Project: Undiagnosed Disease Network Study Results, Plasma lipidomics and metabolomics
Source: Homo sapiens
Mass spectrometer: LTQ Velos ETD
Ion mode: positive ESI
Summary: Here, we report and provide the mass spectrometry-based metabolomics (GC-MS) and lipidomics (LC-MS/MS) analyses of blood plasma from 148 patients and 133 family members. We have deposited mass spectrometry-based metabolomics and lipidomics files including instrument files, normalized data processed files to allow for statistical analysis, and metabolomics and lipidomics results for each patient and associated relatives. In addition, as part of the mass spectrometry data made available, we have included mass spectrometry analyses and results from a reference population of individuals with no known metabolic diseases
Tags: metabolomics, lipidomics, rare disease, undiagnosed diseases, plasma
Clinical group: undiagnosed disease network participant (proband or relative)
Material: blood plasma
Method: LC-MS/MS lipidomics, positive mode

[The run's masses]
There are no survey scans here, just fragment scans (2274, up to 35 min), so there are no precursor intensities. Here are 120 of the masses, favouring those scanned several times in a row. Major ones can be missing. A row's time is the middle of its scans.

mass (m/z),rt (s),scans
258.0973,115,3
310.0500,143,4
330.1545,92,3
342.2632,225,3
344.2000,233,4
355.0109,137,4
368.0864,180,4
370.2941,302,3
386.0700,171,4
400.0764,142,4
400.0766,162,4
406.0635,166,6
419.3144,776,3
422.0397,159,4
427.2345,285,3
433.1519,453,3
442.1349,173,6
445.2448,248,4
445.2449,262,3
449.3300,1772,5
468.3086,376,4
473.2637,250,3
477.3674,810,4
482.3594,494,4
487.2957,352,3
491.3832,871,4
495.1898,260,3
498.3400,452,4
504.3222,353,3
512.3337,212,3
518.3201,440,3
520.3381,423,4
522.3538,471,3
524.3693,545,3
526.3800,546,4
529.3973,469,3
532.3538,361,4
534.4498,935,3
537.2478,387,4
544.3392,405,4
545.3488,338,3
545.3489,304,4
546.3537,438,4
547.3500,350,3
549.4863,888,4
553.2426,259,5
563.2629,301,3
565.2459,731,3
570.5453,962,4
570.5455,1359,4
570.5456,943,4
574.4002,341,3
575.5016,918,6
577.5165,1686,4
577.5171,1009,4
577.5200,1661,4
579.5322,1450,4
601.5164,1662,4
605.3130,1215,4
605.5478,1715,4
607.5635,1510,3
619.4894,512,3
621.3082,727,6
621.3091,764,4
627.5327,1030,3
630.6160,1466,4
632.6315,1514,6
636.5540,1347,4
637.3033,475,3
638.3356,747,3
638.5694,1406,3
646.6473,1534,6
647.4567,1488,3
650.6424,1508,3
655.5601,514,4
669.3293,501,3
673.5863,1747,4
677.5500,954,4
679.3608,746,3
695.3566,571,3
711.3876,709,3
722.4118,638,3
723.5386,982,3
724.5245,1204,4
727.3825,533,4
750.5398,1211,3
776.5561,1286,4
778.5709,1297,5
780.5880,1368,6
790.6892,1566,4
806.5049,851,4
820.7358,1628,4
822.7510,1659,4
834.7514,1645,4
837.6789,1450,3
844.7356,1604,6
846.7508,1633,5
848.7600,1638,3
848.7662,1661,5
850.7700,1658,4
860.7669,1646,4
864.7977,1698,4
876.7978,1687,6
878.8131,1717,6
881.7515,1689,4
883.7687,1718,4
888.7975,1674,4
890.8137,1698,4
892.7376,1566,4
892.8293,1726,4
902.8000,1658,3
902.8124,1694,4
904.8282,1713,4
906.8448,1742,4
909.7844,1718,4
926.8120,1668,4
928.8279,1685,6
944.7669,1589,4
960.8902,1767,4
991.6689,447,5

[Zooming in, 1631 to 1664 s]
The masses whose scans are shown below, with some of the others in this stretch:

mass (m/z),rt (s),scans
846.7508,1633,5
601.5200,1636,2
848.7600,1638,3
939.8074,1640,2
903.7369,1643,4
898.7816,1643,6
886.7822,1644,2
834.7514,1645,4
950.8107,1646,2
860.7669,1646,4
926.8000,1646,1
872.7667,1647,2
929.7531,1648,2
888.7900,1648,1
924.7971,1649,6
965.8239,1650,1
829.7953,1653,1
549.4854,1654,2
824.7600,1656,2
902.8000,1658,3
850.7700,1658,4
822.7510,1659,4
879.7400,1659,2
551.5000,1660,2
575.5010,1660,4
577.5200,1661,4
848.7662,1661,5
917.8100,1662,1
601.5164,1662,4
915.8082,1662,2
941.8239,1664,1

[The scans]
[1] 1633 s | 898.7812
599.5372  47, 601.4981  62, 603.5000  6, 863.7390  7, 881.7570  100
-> Likely formula C57H100O6 ([M+NH4]+, ion C57H104NO6+). Confidence 0.92. Class: Glycerolipids. This scan alone may not settle the call.
Peak formulas, by exact mass: 881.7570 = C57H101O6+ (loss of NH3); 599.5372 = C40H71O3+

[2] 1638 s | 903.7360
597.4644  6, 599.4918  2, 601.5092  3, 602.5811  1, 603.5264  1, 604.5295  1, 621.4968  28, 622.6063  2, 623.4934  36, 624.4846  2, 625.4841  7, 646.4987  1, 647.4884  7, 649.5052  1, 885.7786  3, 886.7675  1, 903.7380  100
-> Comes out with scan 1, and the two masses fit one molecule, C57H100O6, as [M+NH4]+ there and [M+Na]+ here. So this ion is probably C57H100NaO6+.

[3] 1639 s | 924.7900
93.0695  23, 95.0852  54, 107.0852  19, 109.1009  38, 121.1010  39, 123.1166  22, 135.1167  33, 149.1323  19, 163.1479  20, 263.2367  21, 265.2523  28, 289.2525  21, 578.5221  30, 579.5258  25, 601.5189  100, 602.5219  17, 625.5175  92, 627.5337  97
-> Tentative composition C59H104NO6+.

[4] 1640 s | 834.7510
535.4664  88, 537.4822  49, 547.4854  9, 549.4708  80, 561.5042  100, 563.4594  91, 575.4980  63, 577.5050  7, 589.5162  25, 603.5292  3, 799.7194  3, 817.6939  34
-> Ion formula C52H100NO6+; adduct and structure open.

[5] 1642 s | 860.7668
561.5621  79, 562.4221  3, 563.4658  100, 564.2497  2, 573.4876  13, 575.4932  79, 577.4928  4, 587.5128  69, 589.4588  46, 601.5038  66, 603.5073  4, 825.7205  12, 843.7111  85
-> Ion formula C54H102NO6+; adduct and structure open.

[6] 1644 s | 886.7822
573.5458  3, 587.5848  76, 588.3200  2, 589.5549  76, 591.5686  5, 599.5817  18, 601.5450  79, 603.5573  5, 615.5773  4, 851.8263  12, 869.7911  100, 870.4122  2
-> Tentative composition C56H104NO6+. This scan alone may not settle the call.

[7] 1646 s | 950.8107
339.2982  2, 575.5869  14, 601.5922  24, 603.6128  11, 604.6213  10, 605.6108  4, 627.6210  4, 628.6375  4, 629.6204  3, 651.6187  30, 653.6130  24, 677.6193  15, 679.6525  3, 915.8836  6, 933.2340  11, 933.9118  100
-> Tentative composition C61H108NO6+. This scan alone may not settle the call.

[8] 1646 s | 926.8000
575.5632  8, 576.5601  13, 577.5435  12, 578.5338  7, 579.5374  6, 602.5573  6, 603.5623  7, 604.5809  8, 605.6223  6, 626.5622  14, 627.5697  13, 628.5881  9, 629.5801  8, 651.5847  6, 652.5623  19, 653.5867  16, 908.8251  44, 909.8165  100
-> Tentative composition C59H106NO6+. What was isolated is the M+2 isotope of that ion.

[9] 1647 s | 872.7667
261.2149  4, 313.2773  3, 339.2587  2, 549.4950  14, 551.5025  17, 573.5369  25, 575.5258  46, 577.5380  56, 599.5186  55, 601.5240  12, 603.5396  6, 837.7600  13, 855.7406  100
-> Tentative composition C55H102NO6+.

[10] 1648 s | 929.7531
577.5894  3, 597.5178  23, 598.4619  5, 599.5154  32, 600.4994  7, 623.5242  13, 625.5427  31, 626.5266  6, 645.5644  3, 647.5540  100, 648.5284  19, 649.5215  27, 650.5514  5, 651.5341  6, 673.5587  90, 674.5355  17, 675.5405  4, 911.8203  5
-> Ion formula C59H102NaO6+; adduct and structure open. This scan alone may not settle the call.

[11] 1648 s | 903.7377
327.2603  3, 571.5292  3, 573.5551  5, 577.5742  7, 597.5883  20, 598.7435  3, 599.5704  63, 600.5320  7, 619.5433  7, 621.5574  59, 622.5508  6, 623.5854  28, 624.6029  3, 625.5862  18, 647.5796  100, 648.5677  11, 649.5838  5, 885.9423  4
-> This mass peaks at the same time as that of scan 1, and together they fit one molecule, C57H100O6, as [M+NH4]+ there and [M+Na]+ here. That would make the ion C57H100NaO6+.
Peak formulas, by exact mass: 648.5677 = C41H76O5+•; 625.5862 = C41H78NaO2+; 599.5704 = C39H76NaO2+; 573.5551 = C37H74NaO2+

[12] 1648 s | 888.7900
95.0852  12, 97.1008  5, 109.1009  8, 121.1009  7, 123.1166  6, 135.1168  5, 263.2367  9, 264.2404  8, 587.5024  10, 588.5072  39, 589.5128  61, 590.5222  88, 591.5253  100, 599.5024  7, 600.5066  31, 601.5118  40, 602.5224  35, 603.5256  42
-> Tentative composition C56H104NO6+. What was isolated is the M+2 isotope of that ion.

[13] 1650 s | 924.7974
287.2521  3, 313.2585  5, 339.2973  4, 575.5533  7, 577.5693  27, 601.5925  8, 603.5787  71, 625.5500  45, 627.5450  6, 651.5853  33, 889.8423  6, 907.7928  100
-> Ion formula C59H106NO6+; adduct and structure open. This scan alone may not settle the call.

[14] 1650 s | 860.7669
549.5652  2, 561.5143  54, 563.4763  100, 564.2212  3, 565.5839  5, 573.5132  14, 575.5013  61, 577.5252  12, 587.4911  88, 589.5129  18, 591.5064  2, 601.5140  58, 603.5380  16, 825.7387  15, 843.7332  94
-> Ion formula C54H102NO6+; adduct and structure open.

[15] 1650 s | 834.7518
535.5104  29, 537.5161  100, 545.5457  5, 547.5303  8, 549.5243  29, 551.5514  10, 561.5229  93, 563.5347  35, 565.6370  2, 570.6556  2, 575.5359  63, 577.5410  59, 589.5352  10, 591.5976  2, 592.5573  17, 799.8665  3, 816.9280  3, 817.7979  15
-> Tentative composition C52H100NO6+. Confidence 0.78. Class: Glycerolipids.
Peak formulas, by exact mass: 575.5359 = C38H71O3+; 561.5229 = C37H69O3+; 549.5243 = C36H69O3+

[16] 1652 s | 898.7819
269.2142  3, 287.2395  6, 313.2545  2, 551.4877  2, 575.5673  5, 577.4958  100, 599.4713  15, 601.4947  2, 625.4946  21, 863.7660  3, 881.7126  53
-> Tentative composition C57H104NO6+. Much of the strong signal is not assigned to this ion.

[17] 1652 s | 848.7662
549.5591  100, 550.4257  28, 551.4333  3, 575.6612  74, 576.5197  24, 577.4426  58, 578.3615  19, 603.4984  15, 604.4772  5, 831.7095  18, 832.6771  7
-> Tentative composition C53H102NO6+.

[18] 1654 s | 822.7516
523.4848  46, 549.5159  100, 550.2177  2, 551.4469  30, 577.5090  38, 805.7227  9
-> Tentative composition C51H100NO6+. This scan alone may not settle the call.

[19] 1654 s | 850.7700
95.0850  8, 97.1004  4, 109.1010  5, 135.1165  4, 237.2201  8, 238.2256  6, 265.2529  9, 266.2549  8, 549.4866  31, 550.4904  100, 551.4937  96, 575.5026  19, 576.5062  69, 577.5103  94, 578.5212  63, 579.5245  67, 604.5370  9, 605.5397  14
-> Tentative composition C53H102NO6+. What was isolated is the M+2 isotope of that ion.

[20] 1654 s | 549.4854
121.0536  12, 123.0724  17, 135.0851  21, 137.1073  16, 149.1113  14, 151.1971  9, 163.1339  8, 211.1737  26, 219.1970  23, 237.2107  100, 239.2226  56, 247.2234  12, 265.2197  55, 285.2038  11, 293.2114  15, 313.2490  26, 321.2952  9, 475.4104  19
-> Ion formula C35H65O4+; adduct and structure open. This scan alone may not settle the call.

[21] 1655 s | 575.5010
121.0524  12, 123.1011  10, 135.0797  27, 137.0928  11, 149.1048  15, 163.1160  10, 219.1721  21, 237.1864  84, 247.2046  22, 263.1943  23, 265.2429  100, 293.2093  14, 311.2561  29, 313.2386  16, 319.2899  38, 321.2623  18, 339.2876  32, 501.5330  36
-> Tentative composition C37H67O4+. This scan alone may not settle the call.

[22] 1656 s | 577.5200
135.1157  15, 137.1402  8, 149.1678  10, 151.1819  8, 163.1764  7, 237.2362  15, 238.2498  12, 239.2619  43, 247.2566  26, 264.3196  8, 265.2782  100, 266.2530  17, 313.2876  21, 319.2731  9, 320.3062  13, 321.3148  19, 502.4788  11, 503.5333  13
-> Ion formula C37H69O4+; adduct and structure open. This scan alone may not settle the call.

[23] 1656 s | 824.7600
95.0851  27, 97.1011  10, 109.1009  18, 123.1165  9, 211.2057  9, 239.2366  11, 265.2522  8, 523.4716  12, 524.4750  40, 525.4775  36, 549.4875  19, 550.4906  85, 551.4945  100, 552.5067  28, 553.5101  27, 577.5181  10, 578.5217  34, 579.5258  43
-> Tentative composition C51H100NO6+. What was isolated is the M+2 isotope of that ion.

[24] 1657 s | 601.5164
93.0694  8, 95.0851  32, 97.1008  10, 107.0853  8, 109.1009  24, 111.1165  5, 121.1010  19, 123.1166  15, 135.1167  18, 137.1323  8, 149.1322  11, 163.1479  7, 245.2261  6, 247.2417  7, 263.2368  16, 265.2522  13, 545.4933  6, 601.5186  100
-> Tentative composition C39H69O4+. Confidence 0.85.
Peak formulas, by exact mass: 601.5186 = C39H69O4+ (precursor); 545.4933 = C36H65O3+ (loss of C3H4O); 265.2522 = C18H33O+; 263.2368 = C18H31O+; 247.2417 = C18H31+; 245.2261 = C18H29+; 163.1479 = C12H19+; 149.1322 = C11H17+; 137.1323 = C10H17+; 135.1167 = C10H15+; 123.1166 = C9H15+; 121.1010 = C9H13+; 111.1165 = C8H15+; 109.1009 = C8H13+; 107.0853 = C8H11+; 97.1008 = C7H13+; 95.0851 = C7H11+; 93.0694 = C7H9+

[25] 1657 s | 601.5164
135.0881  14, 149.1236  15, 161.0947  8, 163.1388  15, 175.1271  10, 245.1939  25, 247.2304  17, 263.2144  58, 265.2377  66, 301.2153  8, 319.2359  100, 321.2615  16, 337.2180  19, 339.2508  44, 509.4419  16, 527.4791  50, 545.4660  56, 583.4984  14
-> Tentative composition C39H69O4+. This scan alone may not settle the call. Much of the strong signal is not assigned to this ion.

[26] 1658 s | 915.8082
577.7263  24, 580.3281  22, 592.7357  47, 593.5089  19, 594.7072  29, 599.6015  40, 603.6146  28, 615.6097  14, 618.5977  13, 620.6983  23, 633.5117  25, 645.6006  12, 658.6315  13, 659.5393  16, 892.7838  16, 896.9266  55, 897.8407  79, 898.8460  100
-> Tentative composition C57H107N2O6+. This ion alone may not settle the call.

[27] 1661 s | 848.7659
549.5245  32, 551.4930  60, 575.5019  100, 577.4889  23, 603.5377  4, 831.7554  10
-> Tentative composition C53H102NO6+.
Peak formulas, by exact mass: 575.5019 = C37H67O4+; 549.5245 = C36H69O3+

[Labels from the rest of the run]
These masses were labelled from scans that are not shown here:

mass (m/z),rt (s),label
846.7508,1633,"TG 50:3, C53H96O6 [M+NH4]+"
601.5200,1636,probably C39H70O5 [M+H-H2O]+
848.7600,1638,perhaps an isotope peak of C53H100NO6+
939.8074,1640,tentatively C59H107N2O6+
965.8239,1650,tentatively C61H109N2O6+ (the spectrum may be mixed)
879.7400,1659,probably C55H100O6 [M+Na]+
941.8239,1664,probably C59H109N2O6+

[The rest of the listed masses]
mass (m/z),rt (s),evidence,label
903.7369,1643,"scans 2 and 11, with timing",probably [M+Na]+ of the molecule that gives 898.7816 (C57H100O6)
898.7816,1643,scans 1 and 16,probably C57H100O6 [M+NH4]+
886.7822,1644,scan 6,tentatively C56H104NO6+
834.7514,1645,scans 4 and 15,probably C52H100NO6+
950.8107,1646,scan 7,tentatively C61H108NO6+
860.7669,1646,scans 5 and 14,probably C54H102NO6+
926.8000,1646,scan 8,perhaps an isotope peak of C59H106NO6+
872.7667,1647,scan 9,tentatively C55H102NO6+
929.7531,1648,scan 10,probably C59H102NaO6+
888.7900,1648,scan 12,perhaps an isotope peak of C56H104NO6+
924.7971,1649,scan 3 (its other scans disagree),perhaps an isotope peak of C59H104NO6+
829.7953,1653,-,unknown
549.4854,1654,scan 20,probably C35H65O4+
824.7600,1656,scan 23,perhaps an isotope peak of C51H100NO6+
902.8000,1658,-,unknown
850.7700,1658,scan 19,perhaps an isotope peak of C53H102NO6+
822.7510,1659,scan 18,tentatively C51H100NO6+
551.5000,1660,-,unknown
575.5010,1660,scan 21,tentatively C37H67O4+
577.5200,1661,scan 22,probably C37H69O4+
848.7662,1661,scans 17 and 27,tentatively C53H102NO6+
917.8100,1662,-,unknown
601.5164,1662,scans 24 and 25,tentatively C39H69O4+
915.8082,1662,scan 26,tentatively C57H107N2O6+

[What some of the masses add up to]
- At 1643 s, 2 masses probably come from one molecule, C57H100O6: 898.7816 [M+NH4]+ and 903.7369 [M+Na]+.